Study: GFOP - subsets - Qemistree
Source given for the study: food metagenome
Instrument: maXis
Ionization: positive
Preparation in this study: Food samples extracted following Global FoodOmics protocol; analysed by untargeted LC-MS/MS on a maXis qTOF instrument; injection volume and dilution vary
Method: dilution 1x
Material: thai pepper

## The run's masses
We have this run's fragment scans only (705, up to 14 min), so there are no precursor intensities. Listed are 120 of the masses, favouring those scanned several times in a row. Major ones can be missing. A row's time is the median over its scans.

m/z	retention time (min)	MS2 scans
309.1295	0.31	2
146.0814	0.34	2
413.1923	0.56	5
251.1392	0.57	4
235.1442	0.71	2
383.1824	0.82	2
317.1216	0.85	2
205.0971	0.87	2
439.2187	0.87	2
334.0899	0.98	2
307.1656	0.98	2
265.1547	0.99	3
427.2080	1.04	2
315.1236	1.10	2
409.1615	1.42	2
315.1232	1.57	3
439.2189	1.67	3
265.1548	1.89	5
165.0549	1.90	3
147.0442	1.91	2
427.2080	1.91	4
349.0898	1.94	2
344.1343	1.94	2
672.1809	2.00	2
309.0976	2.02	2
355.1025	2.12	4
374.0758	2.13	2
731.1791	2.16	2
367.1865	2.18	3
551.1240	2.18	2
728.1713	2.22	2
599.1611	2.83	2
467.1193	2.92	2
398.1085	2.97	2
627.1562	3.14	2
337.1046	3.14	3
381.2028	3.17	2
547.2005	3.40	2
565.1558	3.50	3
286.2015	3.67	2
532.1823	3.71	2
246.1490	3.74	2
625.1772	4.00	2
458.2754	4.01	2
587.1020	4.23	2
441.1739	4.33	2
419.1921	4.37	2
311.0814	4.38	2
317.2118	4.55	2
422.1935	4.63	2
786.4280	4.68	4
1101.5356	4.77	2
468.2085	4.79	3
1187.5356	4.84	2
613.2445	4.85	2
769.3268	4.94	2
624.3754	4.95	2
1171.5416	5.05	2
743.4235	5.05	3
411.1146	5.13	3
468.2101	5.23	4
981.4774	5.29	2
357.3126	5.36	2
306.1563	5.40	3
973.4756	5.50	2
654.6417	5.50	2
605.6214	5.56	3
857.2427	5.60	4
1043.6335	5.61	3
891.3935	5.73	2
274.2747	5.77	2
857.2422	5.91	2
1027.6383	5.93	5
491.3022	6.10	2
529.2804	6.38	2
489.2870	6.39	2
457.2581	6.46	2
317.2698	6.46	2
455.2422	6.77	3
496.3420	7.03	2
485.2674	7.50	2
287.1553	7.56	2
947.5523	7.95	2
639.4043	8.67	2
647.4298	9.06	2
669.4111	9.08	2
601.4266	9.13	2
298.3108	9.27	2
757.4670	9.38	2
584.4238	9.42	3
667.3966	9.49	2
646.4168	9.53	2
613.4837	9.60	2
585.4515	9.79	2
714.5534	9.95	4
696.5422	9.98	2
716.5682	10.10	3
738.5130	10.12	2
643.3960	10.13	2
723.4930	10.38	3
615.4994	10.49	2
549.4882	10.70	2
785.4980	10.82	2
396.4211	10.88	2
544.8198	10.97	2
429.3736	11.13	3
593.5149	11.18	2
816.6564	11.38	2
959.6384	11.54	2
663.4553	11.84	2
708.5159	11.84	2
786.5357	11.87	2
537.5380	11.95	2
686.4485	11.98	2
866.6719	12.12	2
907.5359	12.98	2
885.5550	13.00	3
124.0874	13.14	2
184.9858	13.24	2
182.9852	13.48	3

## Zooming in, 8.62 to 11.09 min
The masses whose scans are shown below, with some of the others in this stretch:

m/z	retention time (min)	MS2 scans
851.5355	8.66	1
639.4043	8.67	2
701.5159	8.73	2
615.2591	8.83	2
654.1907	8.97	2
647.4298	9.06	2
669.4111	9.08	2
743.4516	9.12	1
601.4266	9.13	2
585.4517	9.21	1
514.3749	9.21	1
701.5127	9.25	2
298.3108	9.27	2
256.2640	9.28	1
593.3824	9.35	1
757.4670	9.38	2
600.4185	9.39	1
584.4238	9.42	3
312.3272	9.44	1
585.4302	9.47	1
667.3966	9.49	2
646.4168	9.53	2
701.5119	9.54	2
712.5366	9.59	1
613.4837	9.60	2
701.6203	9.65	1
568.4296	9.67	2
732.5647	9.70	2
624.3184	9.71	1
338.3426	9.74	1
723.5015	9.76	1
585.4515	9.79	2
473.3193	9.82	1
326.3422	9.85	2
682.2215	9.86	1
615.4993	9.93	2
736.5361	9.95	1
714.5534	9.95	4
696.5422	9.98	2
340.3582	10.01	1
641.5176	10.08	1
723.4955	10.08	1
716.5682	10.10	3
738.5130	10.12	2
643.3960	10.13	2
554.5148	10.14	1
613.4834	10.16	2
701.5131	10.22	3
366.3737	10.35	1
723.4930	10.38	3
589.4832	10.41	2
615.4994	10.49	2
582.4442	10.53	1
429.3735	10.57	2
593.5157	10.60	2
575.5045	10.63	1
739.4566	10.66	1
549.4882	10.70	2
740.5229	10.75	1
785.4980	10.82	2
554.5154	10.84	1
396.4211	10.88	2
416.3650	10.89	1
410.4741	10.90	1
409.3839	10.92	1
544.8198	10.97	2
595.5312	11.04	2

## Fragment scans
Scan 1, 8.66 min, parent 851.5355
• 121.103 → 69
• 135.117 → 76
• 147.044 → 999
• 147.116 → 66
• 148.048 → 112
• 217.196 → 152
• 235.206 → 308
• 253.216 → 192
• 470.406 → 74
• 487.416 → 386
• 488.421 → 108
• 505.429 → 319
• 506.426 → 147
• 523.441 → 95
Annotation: Low-mass fragments fit 135.117 C10H15+.

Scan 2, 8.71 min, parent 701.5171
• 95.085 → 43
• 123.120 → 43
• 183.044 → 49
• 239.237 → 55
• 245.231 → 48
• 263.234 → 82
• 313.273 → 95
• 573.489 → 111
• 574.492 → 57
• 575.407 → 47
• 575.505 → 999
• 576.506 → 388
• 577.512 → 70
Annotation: Tentatively 1-palmitoyl-2-linoleoyl-glycero-3-phosphoethanol, CCCCCC=CCC=CCCCCCCCC(=O)OC(COC(=O)CCCCCCCCCCCCCCC)COP(=O)(O)OCC or a related isomer (C39H73O8P, [M+H]+). Class: Glycerophospholipids.
Peak formulas, by exact mass: 95.085 C7H11+; 183.044 C12H7O2+; 239.237 C16H31O+; 313.273 C19H37O3+; 573.489 C37H65O4+; 575.407 C31H60O7P+; 575.505 C37H67O4+

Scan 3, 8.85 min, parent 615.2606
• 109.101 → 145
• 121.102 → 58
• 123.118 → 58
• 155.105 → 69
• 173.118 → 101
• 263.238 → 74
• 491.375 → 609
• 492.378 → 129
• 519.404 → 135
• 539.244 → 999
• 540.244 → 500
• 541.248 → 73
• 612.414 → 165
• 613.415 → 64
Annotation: Low-mass fragments fit 173.118 C9H17O3+, 121.102 C9H13+, 109.101 C8H13+.

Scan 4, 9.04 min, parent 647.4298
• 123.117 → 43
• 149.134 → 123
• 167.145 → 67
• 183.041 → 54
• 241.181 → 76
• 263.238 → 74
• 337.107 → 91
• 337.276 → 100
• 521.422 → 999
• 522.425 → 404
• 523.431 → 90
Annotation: Likely formula C34H63O9P ([M+H]+, ion C34H64O9P+).
Peak formulas, by exact mass: 123.117 C9H15+; 241.181 C14H25O3+; 263.238 C18H31O+; 521.422 C32H57O5+
Structure candidates for C34H63O9P [M+H]+, most likely first: 11% CCCCCC=CCC=CCCCCCCCC(=O)OC(COC(=O)CCCCCCCCCCO)COP(=O)(O)OCC (in silico); 5% CCCCCC=CCC=CCCCCCCCC(=O)OCC(COP(=O)(O)OCC)OC(=O)CCCCCCCCCCO (in silico); 84% other

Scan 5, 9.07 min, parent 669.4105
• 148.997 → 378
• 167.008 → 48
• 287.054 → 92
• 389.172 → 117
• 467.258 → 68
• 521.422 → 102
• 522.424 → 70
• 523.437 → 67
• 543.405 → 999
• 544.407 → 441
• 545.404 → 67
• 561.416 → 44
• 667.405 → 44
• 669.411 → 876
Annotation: Comes out with scan 4, and the two masses fit one molecule, C34H63O9P, as [M+H]+ there and [M+Na]+ here. That would make the ion C34H63NaO9P+.
Peak formulas, by exact mass: 148.997 C2H7NaO4P+; 167.008 C2H9NaO5P+; 521.422 C32H57O5+; 523.437 C32H59O5+

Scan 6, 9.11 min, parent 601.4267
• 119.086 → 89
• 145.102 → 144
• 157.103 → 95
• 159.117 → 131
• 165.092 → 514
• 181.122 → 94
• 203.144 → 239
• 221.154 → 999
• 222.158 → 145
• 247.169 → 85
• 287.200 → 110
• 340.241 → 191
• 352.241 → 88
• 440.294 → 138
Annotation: Best ion formula, uncertain: C40H57O4+.
Peak formulas, by exact mass: 119.086 C9H11+; 145.102 C11H13+; 159.117 C12H15+; 165.092 C10H13O2+; 181.122 C11H17O2+; 203.144 C14H19O+; 221.154 C14H21O2+; 247.169 C16H23O2+; 287.200 C19H27O2+; 340.241 C23H32O2+•; 440.294 C28H40O4+•

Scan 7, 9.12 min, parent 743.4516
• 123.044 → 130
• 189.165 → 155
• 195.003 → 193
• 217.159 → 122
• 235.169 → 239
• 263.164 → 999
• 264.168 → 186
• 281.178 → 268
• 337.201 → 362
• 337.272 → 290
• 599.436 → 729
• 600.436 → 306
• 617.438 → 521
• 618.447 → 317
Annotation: Low-mass fragments fit 123.044 C7H7O2+.

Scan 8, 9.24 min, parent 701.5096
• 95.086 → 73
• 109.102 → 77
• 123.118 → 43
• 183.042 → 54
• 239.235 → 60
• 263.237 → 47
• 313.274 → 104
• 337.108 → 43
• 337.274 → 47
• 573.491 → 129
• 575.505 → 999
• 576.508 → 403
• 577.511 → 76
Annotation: Tentatively 1-palmitoyl-2-linoleoyl-glycero-3-phosphoethanol, CCCCCC=CCC=CCCCCCCCC(=O)OC(COC(=O)CCCCCCCCCCCCCCC)COP(=O)(O)OCC or a related isomer (C39H73O8P, [M+H]+). Class: Glycerophospholipids.
Peak formulas, by exact mass: 95.086 C7H11+; 109.102 C8H13+; 183.042 C5H12O5P+; 263.237 C18H31O+; 313.274 C19H37O3+; 337.274 C21H37O3+; 573.491 C37H65O4+; 575.505 C37H67O4+

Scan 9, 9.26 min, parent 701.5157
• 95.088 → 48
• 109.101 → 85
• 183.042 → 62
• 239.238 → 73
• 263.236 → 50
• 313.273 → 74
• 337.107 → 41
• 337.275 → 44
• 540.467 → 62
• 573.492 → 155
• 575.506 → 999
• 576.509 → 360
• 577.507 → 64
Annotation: Tentatively 1-palmitoyl-2-linoleoyl-glycero-3-phosphoethanol, CCCCCC=CCC=CCCCCCCCC(=O)OC(COC(=O)CCCCCCCCCCCCCCC)COP(=O)(O)OCC or a related isomer (C39H73O8P, [M+H]+). Class: Glycerophospholipids.
Peak formulas, by exact mass: 109.101 C8H13+; 183.042 C5H12O5P+; 239.238 C16H31O+; 337.275 C21H37O3+; 575.506 C37H67O4+

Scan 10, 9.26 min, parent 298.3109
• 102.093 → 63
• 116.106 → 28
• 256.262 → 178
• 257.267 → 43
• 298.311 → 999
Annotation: Ion formula C19H40NO+; adduct and structure open. A better scan would help confirm this.

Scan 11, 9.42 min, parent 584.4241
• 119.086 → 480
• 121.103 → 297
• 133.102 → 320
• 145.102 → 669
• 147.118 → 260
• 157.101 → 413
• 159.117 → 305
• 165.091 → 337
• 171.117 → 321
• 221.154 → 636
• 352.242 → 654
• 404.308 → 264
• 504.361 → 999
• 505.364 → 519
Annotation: Low-mass fragments fit 171.117 C13H15+, 159.117 C12H15+, 157.101 C12H13+, 147.118 C11H15+, 145.102 C11H13+, 133.102 C10H13+, 119.086 C9H11+.

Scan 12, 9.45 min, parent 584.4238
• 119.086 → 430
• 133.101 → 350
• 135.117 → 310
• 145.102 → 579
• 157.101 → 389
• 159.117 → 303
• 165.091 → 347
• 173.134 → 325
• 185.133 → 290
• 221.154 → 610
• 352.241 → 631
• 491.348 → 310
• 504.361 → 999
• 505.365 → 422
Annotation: Low-mass fragments fit 159.117 C12H15+, 157.101 C12H13+, 145.102 C11H13+, 135.117 C10H15+, 133.101 C10H13+, 119.086 C9H11+.

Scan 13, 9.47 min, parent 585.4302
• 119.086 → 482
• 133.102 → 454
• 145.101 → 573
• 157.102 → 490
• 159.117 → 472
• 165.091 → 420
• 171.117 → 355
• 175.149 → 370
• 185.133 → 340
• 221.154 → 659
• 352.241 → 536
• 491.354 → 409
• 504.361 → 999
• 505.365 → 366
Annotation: Best ion formula, uncertain: C40H57O3+.
Peak formulas, by exact mass: 119.086 C9H11+; 133.102 C10H13+; 145.101 C11H13+; 157.102 C12H13+; 159.117 C12H15+; 165.091 C10H13O2+; 171.117 C13H15+; 175.149 C13H19+; 185.133 C14H17+; 221.154 C14H21O2+; 352.241 C24H32O2+•; 491.354 C33H47O3+; 504.361 C34H48O3+•
Structure candidates for C40H56O3 [M+H]+, most likely first: 14% Antheraxanthin, CC(C=CC=C(C)C=CC1=C(C)CC(O)CC1(C)C)=CC=CC=C(C)C=CC=C(C)C=CC12OC1(C)CC(O)CC2(C)C; 8% capsanthin, CC(C=CC=C(C)C=CC(=O)C1(C)CC(O)CC1(C)C)=CC=CC=C(C)C=CC=C(C)C=CC1=C(C)CC(O)CC1(C)C; 4% Flavoxanthin, CC(C=CC=C(C)C=CC1C(C)=CC(O)CC1(C)C)=CC=CC=C(C)C=CC=C(C)C1C=C2C(C)(C)CC(O)CC2(C)O1; 74% other

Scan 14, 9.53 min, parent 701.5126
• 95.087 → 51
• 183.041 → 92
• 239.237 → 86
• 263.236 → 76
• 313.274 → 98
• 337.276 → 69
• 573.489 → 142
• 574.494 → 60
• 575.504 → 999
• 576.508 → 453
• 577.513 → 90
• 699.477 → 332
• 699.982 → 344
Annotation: Tentatively 1-palmitoyl-2-linoleoyl-glycero-3-phosphoethanol, CCCCCC=CCC=CCCCCCCCC(=O)OC(COC(=O)CCCCCCCCCCCCCCC)COP(=O)(O)OCC or a related isomer (C39H73O8P, [M+H]+). Class: Glycerophospholipids.
Peak formulas, by exact mass: 183.041 C5H12O5P+; 239.237 C16H31O+; 313.274 C19H37O3+; 337.276 C21H37O3+; 573.489 C37H65O4+; 575.504 C37H67O4+

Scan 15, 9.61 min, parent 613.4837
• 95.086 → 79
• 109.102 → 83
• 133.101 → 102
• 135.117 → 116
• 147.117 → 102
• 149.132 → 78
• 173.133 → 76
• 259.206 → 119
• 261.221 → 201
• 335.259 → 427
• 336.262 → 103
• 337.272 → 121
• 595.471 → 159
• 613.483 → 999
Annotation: Likely formula C39H64O5 ([M+H]+, ion C39H65O5+). Class: Glycerolipids.
Peak formulas, by exact mass: 95.086 C7H11+; 109.102 C8H13+; 133.101 C10H13+; 135.117 C10H15+; 147.117 C11H15+; 149.132 C11H17+; 173.133 C13H17+; 259.206 C18H27O+; 261.221 C18H29O+; 335.259 C21H35O3+; 595.471 C39H63O4+; 613.483 precursor

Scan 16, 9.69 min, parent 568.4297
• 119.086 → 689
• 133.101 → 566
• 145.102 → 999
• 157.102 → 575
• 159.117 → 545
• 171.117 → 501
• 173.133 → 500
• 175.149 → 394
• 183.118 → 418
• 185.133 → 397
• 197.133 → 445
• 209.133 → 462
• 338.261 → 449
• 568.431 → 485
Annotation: Low-mass fragments fit 173.133 C13H17+, 171.117 C13H15+, 159.117 C12H15+, 157.102 C12H13+, 145.102 C11H13+, 133.101 C10H13+, 119.086 C9H11+.

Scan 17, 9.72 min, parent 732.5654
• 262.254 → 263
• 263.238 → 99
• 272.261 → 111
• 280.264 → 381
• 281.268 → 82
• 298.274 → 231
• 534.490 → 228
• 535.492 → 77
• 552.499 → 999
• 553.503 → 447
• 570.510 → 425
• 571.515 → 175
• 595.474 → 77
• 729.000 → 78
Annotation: Likely formula C40H77NO10 ([M+H]+, ion C40H78NO10+). Class: Sphingolipids.
Peak formulas, by exact mass: 262.254 C18H32N+; 263.238 C18H31O+; 280.264 C18H34NO+; 298.274 C18H36NO2+; 534.490 C34H64NO3+; 552.499 C34H66NO4+; 570.510 C34H68NO5+

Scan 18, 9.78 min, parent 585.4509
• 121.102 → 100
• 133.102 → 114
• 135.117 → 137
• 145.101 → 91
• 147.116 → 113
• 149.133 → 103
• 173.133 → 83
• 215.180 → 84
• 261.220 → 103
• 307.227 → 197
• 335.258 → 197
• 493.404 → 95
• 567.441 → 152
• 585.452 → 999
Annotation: Best ion formula, uncertain: C37H61O5+.
Peak formulas, by exact mass: 121.102 C9H13+; 133.102 C10H13+; 135.117 C10H15+; 145.101 C11H13+; 147.116 C11H15+; 149.133 C11H17+; 173.133 C13H17+; 215.180 C16H23+; 307.227 C19H31O3+; 335.258 C21H35O3+; 493.404 C34H53O2+; 567.441 C37H59O4+; 585.452 precursor

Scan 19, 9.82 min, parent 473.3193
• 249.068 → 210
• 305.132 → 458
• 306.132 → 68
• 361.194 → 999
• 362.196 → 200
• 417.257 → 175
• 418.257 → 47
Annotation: Likely formula C29H45O3P ([M+H]+, ion C29H46O3P+). Class: Benzene and substituted derivatives.
Peak formulas, by exact mass: 249.068 C13H14O3P+; 305.132 C17H22O3P+; 361.194 C21H30O3P+; 417.257 C25H38O3P+
Structure candidates for C29H45O3P [M+H]+, most likely first: 25% CC(C)(C)c1ccc(OP(C)(=O)Oc2ccc(C(C)(C)C)cc2C(C)(C)C)c(C(C)(C)C)c1; 14% bis(2,4-ditert-butylphenyl) methyl phosphite, COP(Oc1ccc(C(C)(C)C)cc1C(C)(C)C)Oc1ccc(C(C)(C)C)cc1C(C)(C)C; 11% Cc1cc(C(C)(C)C)c(OP(O)Oc2ccc(C(C)(C)C)cc2C(C)(C)C)c(C(C)(C)C)c1; 50% other

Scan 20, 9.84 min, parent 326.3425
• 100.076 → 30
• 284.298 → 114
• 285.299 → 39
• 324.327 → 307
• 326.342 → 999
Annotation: Ion formula C21H44NO+; adduct and structure open.

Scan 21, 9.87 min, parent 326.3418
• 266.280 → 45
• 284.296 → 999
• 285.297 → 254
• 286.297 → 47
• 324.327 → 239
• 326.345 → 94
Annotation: Ion formula C21H44NO+; adduct and structure open.
Peak formulas, by exact mass: 284.296 C18H38NO+; 326.345 precursor
Structure candidates for C21H43NO [M+H]+, most likely first: 11% N-propan-2-yloctadecanamide, CCCCCCCCCCCCCCCCCC(=O)NC(C)C; 3% 16-methyl-N-propan-2-ylheptadecanamide, CC(C)CCCCCCCCCCCCCCC(=O)NC(C)C; 86% other

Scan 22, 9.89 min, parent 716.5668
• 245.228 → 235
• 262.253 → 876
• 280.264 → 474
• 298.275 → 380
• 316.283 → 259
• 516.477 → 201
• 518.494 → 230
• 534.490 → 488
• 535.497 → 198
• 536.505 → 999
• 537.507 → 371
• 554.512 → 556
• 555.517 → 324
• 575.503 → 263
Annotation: Likely formula C40H77NO9 ([M+H]+, ion C40H78NO9+).
Peak formulas, by exact mass: 245.228 C18H29+; 262.253 C18H32N+; 280.264 C18H34NO+; 298.275 C18H36NO2+; 518.494 C34H64NO2+; 534.490 C34H64NO3+; 536.505 C34H66NO3+; 555.517 C38H67O2+; 575.503 C37H67O4+

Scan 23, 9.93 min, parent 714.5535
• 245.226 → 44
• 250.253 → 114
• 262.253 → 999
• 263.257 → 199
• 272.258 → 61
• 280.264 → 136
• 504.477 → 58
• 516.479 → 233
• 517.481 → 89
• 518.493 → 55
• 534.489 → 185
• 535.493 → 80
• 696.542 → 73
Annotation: Tentatively the lipid HexCer 34:2;O3 (C40H75NO9, [M+H]+).
Peak formulas, by exact mass: 245.226 C18H29+; 250.253 C17H32N+; 262.253 C18H32N+; 272.258 C16H34NO2+; 280.264 C18H34NO+; 504.477 C33H62NO2+; 516.479 C34H62NO2+; 518.493 C34H64NO2+; 534.489 C34H64NO3+; 696.542 C40H74NO8+

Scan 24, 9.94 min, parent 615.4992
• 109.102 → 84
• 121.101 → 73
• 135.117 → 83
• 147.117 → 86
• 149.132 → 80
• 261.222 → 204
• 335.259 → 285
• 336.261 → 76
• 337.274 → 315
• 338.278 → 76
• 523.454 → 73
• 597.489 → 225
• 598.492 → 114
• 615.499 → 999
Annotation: Best ion formula, uncertain: C39H67O5+.
Peak formulas, by exact mass: 109.102 C8H13+; 121.101 C9H13+; 135.117 C10H15+; 147.117 C11H15+; 149.132 C11H17+; 261.222 C18H29O+; 335.259 C21H35O3+; 337.274 C21H37O3+; 523.454 C36H59O2+; 597.489 C39H65O4+; 615.499 precursor

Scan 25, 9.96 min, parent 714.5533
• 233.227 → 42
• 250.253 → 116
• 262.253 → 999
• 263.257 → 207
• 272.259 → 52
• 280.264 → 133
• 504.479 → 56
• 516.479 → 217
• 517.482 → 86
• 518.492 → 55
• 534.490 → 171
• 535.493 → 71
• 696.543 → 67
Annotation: Tentatively the lipid HexCer 34:2;O3 (C40H75NO9, [M+H]+).
Peak formulas, by exact mass: 233.227 C17H29+; 250.253 C17H32N+; 262.253 C18H32N+; 272.259 C16H34NO2+; 280.264 C18H34NO+; 504.479 C33H62NO2+; 516.479 C34H62NO2+; 518.492 C34H64NO2+; 534.490 C34H64NO3+; 696.543 C40H74NO8+

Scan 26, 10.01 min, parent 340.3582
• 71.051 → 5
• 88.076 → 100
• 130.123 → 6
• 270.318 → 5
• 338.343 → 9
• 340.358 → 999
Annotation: Likely formula C22H45NO ([M+H]+, ion C22H46NO+).
Peak formulas, by exact mass: 88.076 C4H10NO+; 130.123 C7H16NO+; 340.358 precursor
Structure candidates for C22H45NO [M+H]+, most likely first: 11% N-octadecylbutanamide, CCCCCCCCCCCCCCCCCCNC(=O)CCC; 6% 4-octadecylmorpholine, CCCCCCCCCCCCCCCCCCN1CCOCC1; 3% 2-methyl-N-octadecylpropanamide, CCCCCCCCCCCCCCCCCCNC(=O)C(C)C; 80% other

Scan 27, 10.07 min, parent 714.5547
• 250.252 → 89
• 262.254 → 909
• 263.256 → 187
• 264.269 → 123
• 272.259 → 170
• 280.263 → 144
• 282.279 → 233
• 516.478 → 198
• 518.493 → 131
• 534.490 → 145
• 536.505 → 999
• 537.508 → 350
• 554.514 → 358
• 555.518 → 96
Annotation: Tentatively the lipid HexCer 34:2;O3 (C40H75NO9, [M+H]+).
Peak formulas, by exact mass: 250.252 C17H32N+; 262.254 C18H32N+; 264.269 C18H34N+; 272.259 C16H34NO2+; 280.263 C18H34NO+; 282.279 C18H36NO+; 516.478 C34H62NO2+; 518.493 C34H64NO2+; 534.490 C34H64NO3+; 536.505 C34H66NO3+; 554.514 C34H68NO4+

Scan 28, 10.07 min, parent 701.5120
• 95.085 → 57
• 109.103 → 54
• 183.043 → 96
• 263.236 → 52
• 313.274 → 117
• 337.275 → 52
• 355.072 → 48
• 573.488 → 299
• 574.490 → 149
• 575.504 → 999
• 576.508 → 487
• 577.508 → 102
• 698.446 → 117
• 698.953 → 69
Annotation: Tentatively 1-palmitoyl-2-linoleoyl-glycero-3-phosphoethanol, CCCCCC=CCC=CCCCCCCCC(=O)OC(COC(=O)CCCCCCCCCCCCCCC)COP(=O)(O)OCC or a related isomer (C39H73O8P, [M+H]+). Class: Glycerophospholipids.
Peak formulas, by exact mass: 183.043 C5H12O5P+; 263.236 C18H31O+; 313.274 C19H37O3+; 337.275 C21H37O3+; 573.488 C37H65O4+; 575.504 C37H67O4+

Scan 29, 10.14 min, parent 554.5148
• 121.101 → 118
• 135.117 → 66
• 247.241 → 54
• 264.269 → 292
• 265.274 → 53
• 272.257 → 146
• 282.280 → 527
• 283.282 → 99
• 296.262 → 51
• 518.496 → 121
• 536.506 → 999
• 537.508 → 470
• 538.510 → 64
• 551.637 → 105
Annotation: Likely formula C34H67NO4 ([M+H]+, ion C34H68NO4+). Class: Sphingolipids.
Peak formulas, by exact mass: 121.101 C9H13+; 135.117 C10H15+; 264.269 C18H34N+; 282.280 C18H36NO+; 518.496 C34H64NO2+; 536.506 C34H66NO3+

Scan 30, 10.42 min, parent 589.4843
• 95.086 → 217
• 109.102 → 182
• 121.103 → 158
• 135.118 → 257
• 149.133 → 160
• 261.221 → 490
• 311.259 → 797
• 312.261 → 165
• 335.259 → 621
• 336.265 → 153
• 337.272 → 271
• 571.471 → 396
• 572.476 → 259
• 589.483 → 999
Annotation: Ion formula C37H65O5+; adduct and structure open. Class: Glycerolipids.
Peak formulas, by exact mass: 95.086 C7H11+; 109.102 C8H13+; 135.118 C10H15+; 149.133 C11H17+; 261.221 C18H29O+; 311.259 C19H35O3+; 335.259 C21H35O3+; 571.471 C37H63O4+; 589.483 precursor

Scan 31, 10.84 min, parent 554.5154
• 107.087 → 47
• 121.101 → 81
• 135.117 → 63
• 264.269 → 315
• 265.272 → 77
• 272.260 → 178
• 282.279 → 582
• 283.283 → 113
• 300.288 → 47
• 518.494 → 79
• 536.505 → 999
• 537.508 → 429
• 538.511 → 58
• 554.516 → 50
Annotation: Likely formula C34H67NO4 ([M+H]+, ion C34H68NO4+). Class: Sphingolipids.
Peak formulas, by exact mass: 121.101 C9H13+; 135.117 C10H15+; 264.269 C18H34N+; 272.260 C16H34NO2+; 282.279 C18H36NO+; 518.494 C34H64NO2+; 536.505 C34H66NO3+; 554.516 precursor

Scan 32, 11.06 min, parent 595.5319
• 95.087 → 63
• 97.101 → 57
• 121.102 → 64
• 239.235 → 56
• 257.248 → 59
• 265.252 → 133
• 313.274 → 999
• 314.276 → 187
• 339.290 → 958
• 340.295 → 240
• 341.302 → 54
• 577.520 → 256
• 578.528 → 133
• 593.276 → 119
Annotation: Best ion formula, uncertain: C37H71O5+.
Peak formulas, by exact mass: 97.101 C7H13+; 121.102 C9H13+; 257.248 C16H33O2+; 265.252 C18H33O+; 313.274 C19H37O3+; 339.290 C21H39O3+; 577.520 C37H69O4+

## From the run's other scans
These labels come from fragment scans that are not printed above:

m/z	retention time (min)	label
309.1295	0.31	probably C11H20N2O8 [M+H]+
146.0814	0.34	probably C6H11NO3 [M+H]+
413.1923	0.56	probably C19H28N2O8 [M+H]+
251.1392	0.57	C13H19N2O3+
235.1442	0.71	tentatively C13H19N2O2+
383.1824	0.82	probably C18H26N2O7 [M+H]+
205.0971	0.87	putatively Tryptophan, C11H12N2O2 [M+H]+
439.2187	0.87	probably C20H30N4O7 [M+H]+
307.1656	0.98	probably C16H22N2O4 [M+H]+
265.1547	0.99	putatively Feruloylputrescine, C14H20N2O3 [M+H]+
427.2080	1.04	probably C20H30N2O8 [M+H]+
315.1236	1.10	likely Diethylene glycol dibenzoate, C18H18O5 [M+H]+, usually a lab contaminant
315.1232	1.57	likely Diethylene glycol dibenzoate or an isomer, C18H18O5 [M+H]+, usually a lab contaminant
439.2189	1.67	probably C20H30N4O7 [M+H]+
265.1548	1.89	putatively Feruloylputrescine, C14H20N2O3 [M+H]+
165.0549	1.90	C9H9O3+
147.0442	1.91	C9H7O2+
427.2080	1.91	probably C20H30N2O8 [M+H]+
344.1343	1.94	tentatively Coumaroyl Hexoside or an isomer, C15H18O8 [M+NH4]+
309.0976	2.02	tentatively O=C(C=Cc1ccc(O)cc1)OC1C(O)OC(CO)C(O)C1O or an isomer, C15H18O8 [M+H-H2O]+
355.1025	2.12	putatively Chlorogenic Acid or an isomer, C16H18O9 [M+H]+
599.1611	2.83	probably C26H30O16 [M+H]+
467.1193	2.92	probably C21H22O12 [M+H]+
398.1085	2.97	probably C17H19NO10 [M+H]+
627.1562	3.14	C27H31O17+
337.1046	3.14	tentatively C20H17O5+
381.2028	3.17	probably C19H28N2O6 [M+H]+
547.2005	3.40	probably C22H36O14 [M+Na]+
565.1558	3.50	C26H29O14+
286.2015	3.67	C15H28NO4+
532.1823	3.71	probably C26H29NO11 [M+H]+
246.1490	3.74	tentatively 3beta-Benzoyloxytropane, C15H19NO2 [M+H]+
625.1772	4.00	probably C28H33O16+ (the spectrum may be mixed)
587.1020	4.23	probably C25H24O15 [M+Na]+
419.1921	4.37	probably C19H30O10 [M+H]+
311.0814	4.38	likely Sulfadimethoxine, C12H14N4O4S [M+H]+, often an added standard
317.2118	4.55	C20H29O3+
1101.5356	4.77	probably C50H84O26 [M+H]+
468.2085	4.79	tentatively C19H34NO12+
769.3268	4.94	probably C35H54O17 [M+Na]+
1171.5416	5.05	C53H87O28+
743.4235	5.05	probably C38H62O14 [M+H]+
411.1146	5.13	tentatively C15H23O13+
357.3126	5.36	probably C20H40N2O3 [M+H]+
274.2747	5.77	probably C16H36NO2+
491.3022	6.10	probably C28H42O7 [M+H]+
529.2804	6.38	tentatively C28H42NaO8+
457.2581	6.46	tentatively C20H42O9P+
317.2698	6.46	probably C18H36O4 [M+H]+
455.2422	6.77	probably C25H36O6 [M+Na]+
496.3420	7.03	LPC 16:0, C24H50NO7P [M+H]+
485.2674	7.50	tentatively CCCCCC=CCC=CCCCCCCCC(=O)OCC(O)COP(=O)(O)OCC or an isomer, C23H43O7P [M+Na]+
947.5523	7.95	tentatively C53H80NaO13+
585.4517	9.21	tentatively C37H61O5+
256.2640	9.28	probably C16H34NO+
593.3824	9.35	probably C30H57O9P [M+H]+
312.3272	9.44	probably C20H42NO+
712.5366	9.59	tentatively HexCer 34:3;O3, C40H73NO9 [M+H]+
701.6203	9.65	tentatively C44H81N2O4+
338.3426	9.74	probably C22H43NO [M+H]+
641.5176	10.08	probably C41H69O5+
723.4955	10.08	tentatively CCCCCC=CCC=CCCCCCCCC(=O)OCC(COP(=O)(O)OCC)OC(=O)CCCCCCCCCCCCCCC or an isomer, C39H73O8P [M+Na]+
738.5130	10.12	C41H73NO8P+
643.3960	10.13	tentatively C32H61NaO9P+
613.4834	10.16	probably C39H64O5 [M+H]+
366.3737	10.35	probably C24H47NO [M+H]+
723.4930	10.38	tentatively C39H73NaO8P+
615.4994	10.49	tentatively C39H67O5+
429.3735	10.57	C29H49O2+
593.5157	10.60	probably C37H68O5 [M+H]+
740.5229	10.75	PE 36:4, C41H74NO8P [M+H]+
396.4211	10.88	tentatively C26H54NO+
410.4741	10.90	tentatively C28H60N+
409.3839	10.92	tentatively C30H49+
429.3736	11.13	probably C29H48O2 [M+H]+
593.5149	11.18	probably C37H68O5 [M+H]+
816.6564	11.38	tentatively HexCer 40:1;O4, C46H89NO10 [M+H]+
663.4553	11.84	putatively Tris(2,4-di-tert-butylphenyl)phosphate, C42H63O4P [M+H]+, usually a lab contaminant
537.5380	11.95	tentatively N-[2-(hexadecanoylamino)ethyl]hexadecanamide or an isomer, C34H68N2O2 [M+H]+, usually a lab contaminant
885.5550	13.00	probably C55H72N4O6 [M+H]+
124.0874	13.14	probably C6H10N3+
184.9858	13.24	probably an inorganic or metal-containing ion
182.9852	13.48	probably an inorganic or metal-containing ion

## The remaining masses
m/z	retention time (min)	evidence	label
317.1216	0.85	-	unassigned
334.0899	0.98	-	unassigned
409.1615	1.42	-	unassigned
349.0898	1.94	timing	probably [M+Na]+ of the molecule that gives 344.1343 (tentatively Coumaroyl Hexoside or an isomer)
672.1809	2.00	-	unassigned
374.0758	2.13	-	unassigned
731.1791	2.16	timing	probably [2M+Na]+ of the molecule that gives 355.1025 (putatively Chlorogenic Acid or an isomer)
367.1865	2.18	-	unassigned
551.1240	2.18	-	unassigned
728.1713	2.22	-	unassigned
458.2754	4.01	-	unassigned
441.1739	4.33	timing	probably [M+Na]+ of the molecule that gives 419.1921 (C19H30O10)
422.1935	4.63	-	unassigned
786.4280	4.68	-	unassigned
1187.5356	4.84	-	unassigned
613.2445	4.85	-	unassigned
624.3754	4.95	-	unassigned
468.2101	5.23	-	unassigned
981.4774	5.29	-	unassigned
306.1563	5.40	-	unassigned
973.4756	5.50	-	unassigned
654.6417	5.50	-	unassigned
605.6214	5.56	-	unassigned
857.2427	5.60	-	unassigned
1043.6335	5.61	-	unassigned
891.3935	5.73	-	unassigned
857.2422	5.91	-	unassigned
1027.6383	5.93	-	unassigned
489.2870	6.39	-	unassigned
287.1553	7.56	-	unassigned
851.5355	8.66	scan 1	unassigned
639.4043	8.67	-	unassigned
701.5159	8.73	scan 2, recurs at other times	tentatively 1-palmitoyl-2-linoleoyl-glycero-3-phosphoethanol or an isomer, C39H73O8P [M+H]+ (perhaps background, or a peak's tail)
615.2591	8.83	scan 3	unassigned
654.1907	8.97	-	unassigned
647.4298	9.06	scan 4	probably C34H63O9P [M+H]+
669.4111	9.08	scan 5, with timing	probably [M+Na]+ of the molecule that gives 647.4298 (C34H63O9P)
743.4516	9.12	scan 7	unassigned
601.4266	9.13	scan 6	tentatively C40H57O4+
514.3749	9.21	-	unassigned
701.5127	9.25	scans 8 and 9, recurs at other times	tentatively 1-palmitoyl-2-linoleoyl-glycero-3-phosphoethanol or an isomer, C39H73O8P [M+H]+ (perhaps background, or a peak's tail)
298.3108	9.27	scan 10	probably C19H40NO+
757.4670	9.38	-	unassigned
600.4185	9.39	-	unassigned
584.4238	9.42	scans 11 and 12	unassigned
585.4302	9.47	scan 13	tentatively C40H57O3+
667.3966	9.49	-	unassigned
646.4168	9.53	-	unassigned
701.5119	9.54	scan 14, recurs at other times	tentatively 1-palmitoyl-2-linoleoyl-glycero-3-phosphoethanol or an isomer, C39H73O8P [M+H]+ (perhaps background, or a peak's tail)
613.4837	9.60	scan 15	probably C39H64O5 [M+H]+
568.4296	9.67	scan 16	unassigned
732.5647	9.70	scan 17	probably C40H77NO10 [M+H]+
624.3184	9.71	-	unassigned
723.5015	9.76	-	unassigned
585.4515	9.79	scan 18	tentatively C37H61O5+
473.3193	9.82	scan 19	probably C29H45O3P [M+H]+
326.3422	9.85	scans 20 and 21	probably C21H44NO+
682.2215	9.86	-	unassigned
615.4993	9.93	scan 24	tentatively C39H67O5+
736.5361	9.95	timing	probably [M+Na]+ of the molecule that gives 714.5534 (tentatively HexCer 34:2;O3)
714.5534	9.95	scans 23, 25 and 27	tentatively HexCer 34:2;O3, C40H75NO9 [M+H]+
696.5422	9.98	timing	probably [M+H-H2O]+ of the molecule that gives 714.5534 (tentatively HexCer 34:2;O3)
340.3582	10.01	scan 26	probably C22H45NO [M+H]+
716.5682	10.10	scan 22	probably C40H77NO9 [M+H]+
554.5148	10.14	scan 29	probably C34H67NO4 [M+H]+
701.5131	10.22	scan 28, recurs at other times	tentatively 1-palmitoyl-2-linoleoyl-glycero-3-phosphoethanol or an isomer, C39H73O8P [M+H]+ (perhaps background, or a peak's tail)
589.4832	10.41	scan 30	C37H65O5+
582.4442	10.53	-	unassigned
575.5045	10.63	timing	probably [M+H-H2O]+ of the molecule that gives 593.5157 (C37H68O5)
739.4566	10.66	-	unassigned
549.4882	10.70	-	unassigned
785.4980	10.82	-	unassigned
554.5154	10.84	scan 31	probably C34H67NO4 [M+H]+
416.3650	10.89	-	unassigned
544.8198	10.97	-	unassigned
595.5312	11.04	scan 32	tentatively C37H71O5+
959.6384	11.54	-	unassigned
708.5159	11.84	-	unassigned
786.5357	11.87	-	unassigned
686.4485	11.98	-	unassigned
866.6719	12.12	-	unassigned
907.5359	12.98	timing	probably [M+Na]+ of the molecule that gives 885.5550 (C55H72N4O6)

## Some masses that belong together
- At 1.94 min, 2 masses probably come from one molecule, tentatively Coumaroyl Hexoside or an isomer (C15H18O8): 344.1343 [M+NH4]+ and 349.0898 [M+Na]+.
- At 2.12 min, 2 masses probably come from one molecule, putatively Chlorogenic Acid or an isomer (C16H18O9): 355.1025 [M+H]+ and 731.1791 [2M+Na]+.
- At 4.37 min, 2 masses probably come from one molecule, C19H30O10: 419.1921 [M+H]+ and 441.1739 [M+Na]+.
- At 9.06 min, 2 masses probably come from one molecule, C34H63O9P: 647.4298 [M+H]+ and 669.4111 [M+Na]+.
- At 9.95 min, 3 masses probably come from one molecule, tentatively HexCer 34:2;O3 (C40H75NO9): 714.5534 [M+H]+, 736.5361 [M+Na]+ and 696.5422 [M+H-H2O]+.
- At 10.60 min, 2 masses probably come from one molecule, C37H68O5: 593.5157 [M+H]+ and 575.5045 [M+H-H2O]+.
- At 13.00 min, 2 masses probably come from one molecule, C55H72N4O6: 885.5550 [M+H]+ and 907.5359 [M+Na]+.